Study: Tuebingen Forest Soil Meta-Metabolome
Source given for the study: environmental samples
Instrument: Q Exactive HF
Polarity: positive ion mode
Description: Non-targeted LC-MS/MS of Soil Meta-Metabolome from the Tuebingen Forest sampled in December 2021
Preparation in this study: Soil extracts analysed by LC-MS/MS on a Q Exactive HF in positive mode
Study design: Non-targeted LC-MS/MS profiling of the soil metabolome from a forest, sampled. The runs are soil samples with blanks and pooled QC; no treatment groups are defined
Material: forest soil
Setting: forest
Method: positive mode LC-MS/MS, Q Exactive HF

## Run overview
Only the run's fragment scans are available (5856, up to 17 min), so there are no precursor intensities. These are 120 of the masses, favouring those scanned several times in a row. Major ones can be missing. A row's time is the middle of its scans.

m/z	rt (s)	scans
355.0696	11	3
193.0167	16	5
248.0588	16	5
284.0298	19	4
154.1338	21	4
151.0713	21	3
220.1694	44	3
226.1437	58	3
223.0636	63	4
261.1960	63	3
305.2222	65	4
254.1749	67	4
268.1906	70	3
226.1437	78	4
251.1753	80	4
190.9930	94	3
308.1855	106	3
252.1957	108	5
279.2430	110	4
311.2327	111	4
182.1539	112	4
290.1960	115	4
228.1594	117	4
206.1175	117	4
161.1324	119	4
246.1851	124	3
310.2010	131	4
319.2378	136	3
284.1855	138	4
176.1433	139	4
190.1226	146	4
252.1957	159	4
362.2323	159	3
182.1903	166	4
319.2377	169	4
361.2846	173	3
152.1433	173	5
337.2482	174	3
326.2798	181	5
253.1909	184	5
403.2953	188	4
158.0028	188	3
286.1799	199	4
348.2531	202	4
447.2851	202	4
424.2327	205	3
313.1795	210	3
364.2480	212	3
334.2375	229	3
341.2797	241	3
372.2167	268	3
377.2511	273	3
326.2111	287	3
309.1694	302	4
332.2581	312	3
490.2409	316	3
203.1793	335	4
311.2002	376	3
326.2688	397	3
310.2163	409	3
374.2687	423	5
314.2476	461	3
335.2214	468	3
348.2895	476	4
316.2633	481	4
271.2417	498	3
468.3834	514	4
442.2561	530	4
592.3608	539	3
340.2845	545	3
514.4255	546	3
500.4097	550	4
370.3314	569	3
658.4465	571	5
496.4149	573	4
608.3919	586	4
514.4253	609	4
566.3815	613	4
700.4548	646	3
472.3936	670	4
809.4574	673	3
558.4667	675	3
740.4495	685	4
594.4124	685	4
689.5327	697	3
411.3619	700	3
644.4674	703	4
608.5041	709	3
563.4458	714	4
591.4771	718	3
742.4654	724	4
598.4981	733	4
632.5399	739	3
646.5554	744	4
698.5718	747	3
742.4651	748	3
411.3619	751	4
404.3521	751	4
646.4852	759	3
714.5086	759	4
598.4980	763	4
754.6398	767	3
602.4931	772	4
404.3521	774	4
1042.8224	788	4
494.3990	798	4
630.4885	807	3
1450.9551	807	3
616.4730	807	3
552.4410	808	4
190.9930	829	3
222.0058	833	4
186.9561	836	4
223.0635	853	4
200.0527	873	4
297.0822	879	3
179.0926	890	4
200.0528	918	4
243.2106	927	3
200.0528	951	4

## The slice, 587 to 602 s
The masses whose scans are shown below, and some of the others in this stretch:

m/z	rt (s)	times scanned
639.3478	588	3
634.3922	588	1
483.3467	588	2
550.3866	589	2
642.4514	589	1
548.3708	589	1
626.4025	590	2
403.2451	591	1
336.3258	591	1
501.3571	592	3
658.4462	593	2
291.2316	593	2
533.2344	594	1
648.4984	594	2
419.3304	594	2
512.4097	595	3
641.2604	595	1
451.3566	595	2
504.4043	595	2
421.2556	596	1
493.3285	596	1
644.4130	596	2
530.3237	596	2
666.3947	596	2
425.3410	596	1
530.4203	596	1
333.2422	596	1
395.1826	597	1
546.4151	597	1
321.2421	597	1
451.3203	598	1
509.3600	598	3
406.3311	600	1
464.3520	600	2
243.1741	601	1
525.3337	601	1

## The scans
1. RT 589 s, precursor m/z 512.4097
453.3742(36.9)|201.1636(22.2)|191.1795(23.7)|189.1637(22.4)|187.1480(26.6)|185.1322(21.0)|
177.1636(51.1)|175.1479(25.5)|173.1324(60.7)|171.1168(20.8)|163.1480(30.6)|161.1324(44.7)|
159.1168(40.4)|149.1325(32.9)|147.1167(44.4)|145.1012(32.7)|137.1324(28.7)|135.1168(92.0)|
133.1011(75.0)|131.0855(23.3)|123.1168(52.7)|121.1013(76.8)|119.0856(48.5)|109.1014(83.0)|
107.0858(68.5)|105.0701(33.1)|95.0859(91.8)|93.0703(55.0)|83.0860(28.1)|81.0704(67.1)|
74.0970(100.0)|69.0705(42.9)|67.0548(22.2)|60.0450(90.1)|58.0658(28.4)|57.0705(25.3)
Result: Composition C33H54NO3+; not identified further.
Peaks: 57.0705: C4H9+ | 58.0658: C3H8N+ | 60.0450: C2H6NO+ | 67.0548: C5H7+ | 69.0705: C5H9+ | 74.0970: C4H12N+ | 81.0704: C6H9+ | 83.0860: C6H11+ | 93.0703: C7H9+ | 95.0859: C7H11+ | 105.0701: C8H9+ | 107.0858: C8H11+ | 109.1014: C8H13+ | 119.0856: C9H11+ | 137.1324: C10H17+ | 163.1480: C12H19+ | 175.1479: C13H19+ | 177.1636: C13H21+ | 187.1480: C14H19+ | 189.1637: C14H21+ | 191.1795: C14H23+ | 201.1636: C15H21+ | 453.3742: C31H49O2+

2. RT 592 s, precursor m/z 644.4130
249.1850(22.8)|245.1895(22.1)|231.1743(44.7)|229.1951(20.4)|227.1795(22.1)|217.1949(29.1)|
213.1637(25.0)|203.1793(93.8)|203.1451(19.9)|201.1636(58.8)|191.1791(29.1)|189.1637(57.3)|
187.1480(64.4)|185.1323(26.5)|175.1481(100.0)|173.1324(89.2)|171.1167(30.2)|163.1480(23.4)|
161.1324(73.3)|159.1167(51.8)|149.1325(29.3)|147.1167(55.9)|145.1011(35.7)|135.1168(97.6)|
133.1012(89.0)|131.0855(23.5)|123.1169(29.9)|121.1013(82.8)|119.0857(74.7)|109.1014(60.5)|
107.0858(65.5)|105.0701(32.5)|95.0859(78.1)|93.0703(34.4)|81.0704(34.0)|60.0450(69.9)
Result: Ranked ion formulas (unconfirmed): C30H63NO11P+, score 0.20; C35H59NNaO8+, score 0.08. By mass alone: 163.1480 C12H19+, 119.0857 C9H11+, 109.1014 C8H13+, 107.0858 C8H11+, 105.0701 C8H9+, 95.0859 C7H11+, 93.0703 C7H9+, 81.0704 C6H9+.

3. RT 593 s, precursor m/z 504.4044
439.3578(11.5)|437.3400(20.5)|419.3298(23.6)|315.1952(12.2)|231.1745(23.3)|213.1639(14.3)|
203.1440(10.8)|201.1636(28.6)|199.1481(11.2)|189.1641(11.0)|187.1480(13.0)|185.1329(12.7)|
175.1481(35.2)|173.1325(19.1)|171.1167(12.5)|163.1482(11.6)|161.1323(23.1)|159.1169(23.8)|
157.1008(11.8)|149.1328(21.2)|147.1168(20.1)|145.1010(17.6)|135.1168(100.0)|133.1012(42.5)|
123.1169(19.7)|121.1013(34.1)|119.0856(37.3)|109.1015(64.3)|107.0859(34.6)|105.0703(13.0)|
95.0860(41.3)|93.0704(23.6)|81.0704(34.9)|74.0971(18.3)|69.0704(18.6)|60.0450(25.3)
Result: Composition C31H54NO4+; not identified further.
Peaks: 69.0704: C5H9+ | 81.0704: C6H9+ | 93.0704: C7H9+ | 95.0860: C7H11+ | 105.0703: C8H9+ | 107.0859: C8H11+ | 109.1015: C8H13+ | 119.0856: C9H11+ | 163.1482: C12H19+ | 175.1481: C13H19+ | 187.1480: C14H19+ | 189.1641: C14H21+ | 199.1481: C15H19+ | 201.1636: C15H21+ | 203.1440: C14H19O+ | 213.1639: C16H21+ | 231.1745: C16H23O+ | 439.3578: C30H47O2+

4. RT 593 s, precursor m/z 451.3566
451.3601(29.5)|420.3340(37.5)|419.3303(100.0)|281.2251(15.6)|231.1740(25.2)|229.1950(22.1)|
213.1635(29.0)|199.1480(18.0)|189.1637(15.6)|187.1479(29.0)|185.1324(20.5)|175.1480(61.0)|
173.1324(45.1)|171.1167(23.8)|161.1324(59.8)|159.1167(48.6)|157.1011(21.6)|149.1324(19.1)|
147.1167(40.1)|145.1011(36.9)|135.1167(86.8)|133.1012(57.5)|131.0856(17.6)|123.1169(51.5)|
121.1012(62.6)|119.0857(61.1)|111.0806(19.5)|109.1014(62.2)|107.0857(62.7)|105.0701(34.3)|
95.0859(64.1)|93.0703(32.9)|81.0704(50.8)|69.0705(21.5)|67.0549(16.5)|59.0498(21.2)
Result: Composition C31H47O2+; not identified further.
Peaks: 59.0498: C3H7O+ | 67.0549: C5H7+ | 69.0705: C5H9+ | 81.0704: C6H9+ | 93.0703: C7H9+ | 95.0859: C7H11+ | 105.0701: C8H9+ | 107.0857: C8H11+ | 109.1014: C8H13+ | 111.0806: C7H11O+ | 119.0857: C9H11+ | 175.1480: C13H19+ | 187.1479: C14H19+ | 189.1637: C14H21+ | 199.1480: C15H19+ | 213.1635: C16H21+ | 229.1950: C17H25+ | 231.1740: C16H23O+ | 419.3303: C30H43O+ | 451.3601: precursor

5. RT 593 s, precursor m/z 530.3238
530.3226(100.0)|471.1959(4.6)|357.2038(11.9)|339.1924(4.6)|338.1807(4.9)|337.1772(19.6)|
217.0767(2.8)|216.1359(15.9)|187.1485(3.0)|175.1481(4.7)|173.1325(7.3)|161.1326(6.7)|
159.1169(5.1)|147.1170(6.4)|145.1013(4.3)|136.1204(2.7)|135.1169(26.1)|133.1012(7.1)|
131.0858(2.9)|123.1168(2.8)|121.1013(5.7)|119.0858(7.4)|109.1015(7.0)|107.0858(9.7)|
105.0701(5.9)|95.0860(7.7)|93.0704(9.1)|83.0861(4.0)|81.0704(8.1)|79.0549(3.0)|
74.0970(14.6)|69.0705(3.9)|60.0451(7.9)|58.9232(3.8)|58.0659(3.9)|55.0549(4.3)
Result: Ranked ion formulas (unconfirmed): C27H49NO7P+, score 0.57. Top candidate: [M+H]+ of C27H48NO7P. Under C27H49NO7P+: fragments: 357.2038 C15H34O7P+, 339.1924 C15H32O6P+, 337.1772 C15H30O6P+, 187.1485 C14H19+, 175.1481 C13H19+, 119.0858 C9H11+, 109.1015 C8H13+, 107.0858 C8H11+, 105.0701 C8H9+, 95.0860 C7H11+, 93.0704 C7H9+, 83.0861 C6H11+, 81.0704 C6H9+, 79.0549 C6H7+, 74.0970 C4H12N+, 69.0705 C5H9+, 60.0451 C2H6NO+, 58.0659 C3H8N+, 55.0549 C4H7+.

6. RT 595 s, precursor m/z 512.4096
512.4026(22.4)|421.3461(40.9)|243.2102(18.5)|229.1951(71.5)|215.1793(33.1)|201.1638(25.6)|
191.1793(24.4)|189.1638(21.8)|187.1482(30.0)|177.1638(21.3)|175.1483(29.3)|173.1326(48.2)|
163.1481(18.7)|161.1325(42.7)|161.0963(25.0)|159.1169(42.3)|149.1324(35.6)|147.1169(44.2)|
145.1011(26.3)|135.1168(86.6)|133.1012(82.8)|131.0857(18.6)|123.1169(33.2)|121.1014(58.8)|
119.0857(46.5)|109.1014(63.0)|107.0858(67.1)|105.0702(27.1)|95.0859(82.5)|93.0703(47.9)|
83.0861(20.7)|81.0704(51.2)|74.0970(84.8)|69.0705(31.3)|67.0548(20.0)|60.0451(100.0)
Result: Composition C33H54NO3+; not identified further. Class: Prenol lipids.
Peaks: 60.0451: C2H6NO+ | 67.0548: C5H7+ | 69.0705: C5H9+ | 74.0970: C4H12N+ | 81.0704: C6H9+ | 83.0861: C6H11+ | 93.0703: C7H9+ | 95.0859: C7H11+ | 105.0702: C8H9+ | 107.0858: C8H11+ | 109.1014: C8H13+ | 119.0857: C9H11+ | 161.0963: C11H13O+ | 163.1481: C12H19+ | 175.1483: C13H19+ | 177.1638: C13H21+ | 187.1482: C14H19+ | 189.1638: C14H21+ | 191.1793: C14H23+ | 201.1638: C15H21+ | 215.1793: C16H23+ | 229.1951: C17H25+ | 243.2102: C18H27+ | 421.3461: C30H45O+

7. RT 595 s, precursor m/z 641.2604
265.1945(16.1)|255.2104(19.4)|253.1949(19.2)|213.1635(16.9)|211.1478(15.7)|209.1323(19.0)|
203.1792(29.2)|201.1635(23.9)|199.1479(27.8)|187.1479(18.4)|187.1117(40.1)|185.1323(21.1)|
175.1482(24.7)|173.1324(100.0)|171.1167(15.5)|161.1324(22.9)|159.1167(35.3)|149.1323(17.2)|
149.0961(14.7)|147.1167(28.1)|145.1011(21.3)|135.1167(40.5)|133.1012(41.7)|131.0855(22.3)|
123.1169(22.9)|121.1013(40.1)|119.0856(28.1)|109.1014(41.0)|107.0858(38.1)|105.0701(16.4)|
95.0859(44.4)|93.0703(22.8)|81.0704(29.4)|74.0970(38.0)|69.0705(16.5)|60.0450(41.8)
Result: By mass alone: 149.0961 C10H13O+, 119.0856 C9H11+, 109.1014 C8H13+, 107.0858 C8H11+, 105.0701 C8H9+, 95.0859 C7H11+, 93.0703 C7H9+, 81.0704 C6H9+, 74.0970 C4H12N+.

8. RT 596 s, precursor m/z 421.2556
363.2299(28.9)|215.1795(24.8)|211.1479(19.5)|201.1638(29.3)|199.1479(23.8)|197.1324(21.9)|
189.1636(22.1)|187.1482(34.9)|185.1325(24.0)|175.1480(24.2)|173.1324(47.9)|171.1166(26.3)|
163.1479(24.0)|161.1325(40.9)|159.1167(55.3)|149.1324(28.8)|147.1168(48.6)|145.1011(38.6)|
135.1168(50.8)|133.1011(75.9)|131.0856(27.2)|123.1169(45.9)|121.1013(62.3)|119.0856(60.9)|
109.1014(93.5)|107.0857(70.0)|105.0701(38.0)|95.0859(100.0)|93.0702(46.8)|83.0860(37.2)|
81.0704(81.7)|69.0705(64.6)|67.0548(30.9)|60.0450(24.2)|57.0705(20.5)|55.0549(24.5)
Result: Ion C22H38NaO6+, likely [M+Na]+ of C22H38O6; structure open.
Peaks: 55.0549: C4H7+ | 57.0705: C4H9+ | 67.0548: C5H7+ | 69.0705: C5H9+ | 81.0704: C6H9+ | 83.0860: C6H11+ | 93.0702: C7H9+ | 95.0859: C7H11+ | 105.0701: C8H9+ | 107.0857: C8H11+ | 109.1014: C8H13+ | 119.0856: C9H11+ | 163.1479: C12H19+ | 175.1480: C13H19+ | 187.1482: C14H19+ | 189.1636: C14H21+ | 197.1324: C15H17+ | 199.1479: C15H19+ | 201.1638: C15H21+ | 211.1479: C16H19+ | 215.1795: C16H23+

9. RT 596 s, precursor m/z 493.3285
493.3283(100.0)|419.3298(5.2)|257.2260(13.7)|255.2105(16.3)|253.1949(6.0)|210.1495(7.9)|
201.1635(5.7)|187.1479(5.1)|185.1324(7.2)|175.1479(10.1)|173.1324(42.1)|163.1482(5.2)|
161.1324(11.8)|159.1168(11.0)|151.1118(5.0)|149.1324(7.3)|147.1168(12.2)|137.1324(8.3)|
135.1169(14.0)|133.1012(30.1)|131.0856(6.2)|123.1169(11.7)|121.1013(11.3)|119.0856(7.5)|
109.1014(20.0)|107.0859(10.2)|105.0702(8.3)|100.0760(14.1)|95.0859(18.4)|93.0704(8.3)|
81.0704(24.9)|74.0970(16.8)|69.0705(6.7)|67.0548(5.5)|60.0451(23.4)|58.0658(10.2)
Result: Ion C30H46NaO4+, likely [M+Na]+ of C30H46O4; structure open.
Peaks: 67.0548: C5H7+ | 69.0705: C5H9+ | 81.0704: C6H9+ | 93.0704: C7H9+ | 95.0859: C7H11+ | 105.0702: C8H9+ | 107.0859: C8H11+ | 109.1014: C8H13+ | 119.0856: C9H11+ | 137.1324: C10H17+ | 151.1118: C10H15O+ | 163.1482: C12H19+ | 175.1479: C13H19+ | 187.1479: C14H19+ | 201.1635: C15H21+ | 253.1949: C19H25+ | 255.2105: C19H27+ | 257.2260: C19H29+ | 419.3298: C28H44NaO+ | 493.3283: precursor

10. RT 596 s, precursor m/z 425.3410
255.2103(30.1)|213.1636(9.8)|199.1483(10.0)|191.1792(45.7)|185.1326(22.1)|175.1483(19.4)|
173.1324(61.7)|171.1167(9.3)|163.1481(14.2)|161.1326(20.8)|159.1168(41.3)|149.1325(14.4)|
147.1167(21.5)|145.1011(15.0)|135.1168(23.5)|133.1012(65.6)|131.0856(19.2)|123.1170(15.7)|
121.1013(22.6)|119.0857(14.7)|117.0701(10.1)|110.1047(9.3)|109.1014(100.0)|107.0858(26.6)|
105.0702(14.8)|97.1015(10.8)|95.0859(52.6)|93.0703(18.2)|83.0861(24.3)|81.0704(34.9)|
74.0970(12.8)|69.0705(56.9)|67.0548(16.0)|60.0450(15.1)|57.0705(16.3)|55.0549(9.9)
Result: Composition C29H45O2+; not identified further.
Peaks: 55.0549: C4H7+ | 57.0705: C4H9+ | 67.0548: C5H7+ | 69.0705: C5H9+ | 81.0704: C6H9+ | 83.0861: C6H11+ | 93.0703: C7H9+ | 95.0859: C7H11+ | 97.1015: C7H13+ | 105.0702: C8H9+ | 107.0858: C8H11+ | 109.1014: C8H13+ | 117.0701: C9H9+ | 119.0857: C9H11+ | 163.1481: C12H19+ | 175.1483: C13H19+ | 191.1792: C14H23+ | 199.1483: C15H19+ | 213.1636: C16H21+ | 255.2103: C19H27+

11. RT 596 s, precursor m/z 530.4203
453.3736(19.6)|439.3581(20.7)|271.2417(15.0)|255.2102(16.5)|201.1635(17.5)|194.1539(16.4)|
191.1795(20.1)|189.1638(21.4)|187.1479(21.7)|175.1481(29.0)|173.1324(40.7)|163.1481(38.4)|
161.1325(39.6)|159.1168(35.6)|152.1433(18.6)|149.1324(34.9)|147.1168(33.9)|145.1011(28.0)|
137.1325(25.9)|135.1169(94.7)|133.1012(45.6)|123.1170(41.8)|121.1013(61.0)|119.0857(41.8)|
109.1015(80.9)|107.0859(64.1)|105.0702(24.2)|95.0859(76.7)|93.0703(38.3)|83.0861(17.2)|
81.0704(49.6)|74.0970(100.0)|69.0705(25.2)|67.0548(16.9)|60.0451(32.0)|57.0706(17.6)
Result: Composition C33H56NO4+; not identified further.
Peaks: 57.0706: C4H9+ | 67.0548: C5H7+ | 69.0705: C5H9+ | 81.0704: C6H9+ | 83.0861: C6H11+ | 93.0703: C7H9+ | 95.0859: C7H11+ | 105.0702: C8H9+ | 107.0859: C8H11+ | 109.1015: C8H13+ | 119.0857: C9H11+ | 137.1325: C10H17+ | 152.1433: C10H18N+ | 163.1481: C12H19+ | 175.1481: C13H19+ | 187.1479: C14H19+ | 189.1638: C14H21+ | 191.1795: C14H23+ | 194.1539: C12H20NO+ | 201.1635: C15H21+ | 255.2102: C19H27+ | 271.2417: C20H31+ | 439.3581: C30H47O2+ | 453.3736: C31H49O2+

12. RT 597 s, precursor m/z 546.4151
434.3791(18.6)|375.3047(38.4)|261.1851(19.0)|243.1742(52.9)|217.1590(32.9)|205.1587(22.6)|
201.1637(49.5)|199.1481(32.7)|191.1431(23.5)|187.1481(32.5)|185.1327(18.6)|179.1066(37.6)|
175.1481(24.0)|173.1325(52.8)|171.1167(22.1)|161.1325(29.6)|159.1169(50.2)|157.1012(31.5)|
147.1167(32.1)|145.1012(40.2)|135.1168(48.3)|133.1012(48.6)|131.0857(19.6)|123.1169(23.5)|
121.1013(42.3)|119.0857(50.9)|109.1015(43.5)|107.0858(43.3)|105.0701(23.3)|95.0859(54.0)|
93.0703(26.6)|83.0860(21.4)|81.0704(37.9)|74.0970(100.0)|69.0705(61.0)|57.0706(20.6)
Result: Best ion formula, uncertain: C33H56NO5+.
Peaks: 57.0706: C4H9+ | 69.0705: C5H9+ | 81.0704: C6H9+ | 83.0860: C6H11+ | 93.0703: C7H9+ | 95.0859: C7H11+ | 105.0701: C8H9+ | 107.0858: C8H11+ | 109.1015: C8H13+ | 119.0857: C9H11+ | 175.1481: C13H19+ | 179.1066: C11H15O2+ | 187.1481: C14H19+ | 191.1431: C13H19O+ | 199.1481: C15H19+ | 201.1637: C15H21+ | 205.1587: C14H21O+ | 217.1590: C15H21O+ | 243.1742: C17H23O+ | 261.1851: C17H25O2+ | 434.3791: C31H48N+

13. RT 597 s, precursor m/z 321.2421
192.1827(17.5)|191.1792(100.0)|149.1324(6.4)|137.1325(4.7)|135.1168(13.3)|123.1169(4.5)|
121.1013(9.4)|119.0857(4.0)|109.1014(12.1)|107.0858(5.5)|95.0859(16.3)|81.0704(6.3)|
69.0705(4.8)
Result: Composition C20H33O3+; not identified further.
Peaks: 69.0705: C5H9+ | 81.0704: C6H9+ | 95.0859: C7H11+ | 107.0858: C8H11+ | 109.1014: C8H13+ | 119.0857: C9H11+ | 137.1325: C10H17+ | 191.1792: C14H23+

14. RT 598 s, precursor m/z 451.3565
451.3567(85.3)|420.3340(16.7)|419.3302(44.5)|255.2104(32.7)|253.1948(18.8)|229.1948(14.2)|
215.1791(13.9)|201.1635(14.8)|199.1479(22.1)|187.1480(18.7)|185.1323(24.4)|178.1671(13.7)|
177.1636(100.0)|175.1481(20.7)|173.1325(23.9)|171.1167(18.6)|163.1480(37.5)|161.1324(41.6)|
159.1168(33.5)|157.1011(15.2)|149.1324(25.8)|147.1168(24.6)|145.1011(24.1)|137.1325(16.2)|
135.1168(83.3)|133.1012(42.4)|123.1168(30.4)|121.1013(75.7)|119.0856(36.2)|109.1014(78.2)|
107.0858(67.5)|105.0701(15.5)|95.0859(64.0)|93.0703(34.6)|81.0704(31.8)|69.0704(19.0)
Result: Composition C31H47O2+; not identified further. Class: Prenol lipids.
Peaks: 69.0704: C5H9+ | 81.0704: C6H9+ | 93.0703: C7H9+ | 95.0859: C7H11+ | 105.0701: C8H9+ | 107.0858: C8H11+ | 109.1014: C8H13+ | 119.0856: C9H11+ | 137.1325: C10H17+ | 163.1480: C12H19+ | 175.1481: C13H19+ | 177.1636: C13H21+ | 187.1480: C14H19+ | 199.1479: C15H19+ | 201.1635: C15H21+ | 215.1791: C16H23+ | 229.1948: C17H25+ | 253.1948: C19H25+ | 255.2104: C19H27+ | 419.3302: C30H43O+ | 451.3567: precursor

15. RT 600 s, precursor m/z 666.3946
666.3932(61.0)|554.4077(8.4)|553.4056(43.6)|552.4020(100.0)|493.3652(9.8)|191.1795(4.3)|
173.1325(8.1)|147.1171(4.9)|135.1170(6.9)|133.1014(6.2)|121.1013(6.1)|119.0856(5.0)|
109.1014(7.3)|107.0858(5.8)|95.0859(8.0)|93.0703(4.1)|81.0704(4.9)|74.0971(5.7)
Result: By mass alone: 119.0856 C9H11+, 109.1014 C8H13+, 107.0858 C8H11+, 95.0859 C7H11+.

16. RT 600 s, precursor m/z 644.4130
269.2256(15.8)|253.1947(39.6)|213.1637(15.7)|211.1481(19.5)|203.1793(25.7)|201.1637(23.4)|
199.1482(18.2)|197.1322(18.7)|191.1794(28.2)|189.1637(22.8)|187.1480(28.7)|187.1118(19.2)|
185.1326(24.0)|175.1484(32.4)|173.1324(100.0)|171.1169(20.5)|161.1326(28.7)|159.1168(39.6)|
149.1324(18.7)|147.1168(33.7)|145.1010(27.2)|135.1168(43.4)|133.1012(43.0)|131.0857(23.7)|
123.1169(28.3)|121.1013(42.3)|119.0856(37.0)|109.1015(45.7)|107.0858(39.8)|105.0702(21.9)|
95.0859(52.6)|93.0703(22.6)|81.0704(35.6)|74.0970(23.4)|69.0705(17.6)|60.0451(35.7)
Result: Ranked ion formulas (unconfirmed): C30H63NO11P+, score 0.19; C35H59NNaO8+, score 0.08. By mass alone: 119.0856 C9H11+, 109.1015 C8H13+, 107.0858 C8H11+, 105.0702 C8H9+, 95.0859 C7H11+, 93.0703 C7H9+, 81.0704 C6H9+.

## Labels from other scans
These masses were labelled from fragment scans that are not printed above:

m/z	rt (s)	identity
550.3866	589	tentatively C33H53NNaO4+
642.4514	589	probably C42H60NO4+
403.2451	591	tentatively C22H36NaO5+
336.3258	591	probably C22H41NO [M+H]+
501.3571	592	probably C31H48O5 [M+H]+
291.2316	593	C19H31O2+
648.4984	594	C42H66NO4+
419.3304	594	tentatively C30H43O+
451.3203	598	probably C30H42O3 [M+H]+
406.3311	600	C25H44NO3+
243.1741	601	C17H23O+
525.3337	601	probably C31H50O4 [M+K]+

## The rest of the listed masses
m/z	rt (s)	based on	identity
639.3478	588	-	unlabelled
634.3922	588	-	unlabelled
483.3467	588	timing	probably [M+H-H2O]+ of the molecule that gives 501.3571 (C31H48O5)
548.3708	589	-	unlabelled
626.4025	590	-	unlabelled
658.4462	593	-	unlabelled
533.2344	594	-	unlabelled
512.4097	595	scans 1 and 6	C33H54NO3+
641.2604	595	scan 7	unlabelled
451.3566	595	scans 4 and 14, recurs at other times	C31H47O2+ (perhaps background, or a peak's tail)
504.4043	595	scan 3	C31H54NO4+
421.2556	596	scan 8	probably C22H38O6 [M+Na]+
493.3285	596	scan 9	probably C30H46O4 [M+Na]+
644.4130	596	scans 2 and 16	unlabelled
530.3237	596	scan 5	unlabelled
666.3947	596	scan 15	unlabelled
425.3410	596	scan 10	C29H45O2+
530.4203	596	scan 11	C33H56NO4+
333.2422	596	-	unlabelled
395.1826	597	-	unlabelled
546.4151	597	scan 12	tentatively C33H56NO5+
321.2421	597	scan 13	C20H33O3+
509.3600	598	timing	probably [M+Na]+ of the molecule that gives 525.3337 (C31H50O4)
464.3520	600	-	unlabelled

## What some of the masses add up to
- At 592 s, 2 masses probably come from one molecule, C31H48O5: 501.3571 [M+H]+ and 483.3467 [M+H-H2O]+.
- At 601 s, 2 masses probably come from one molecule, C31H50O4: 525.3337 [M+K]+ and 509.3600 [M+Na]+.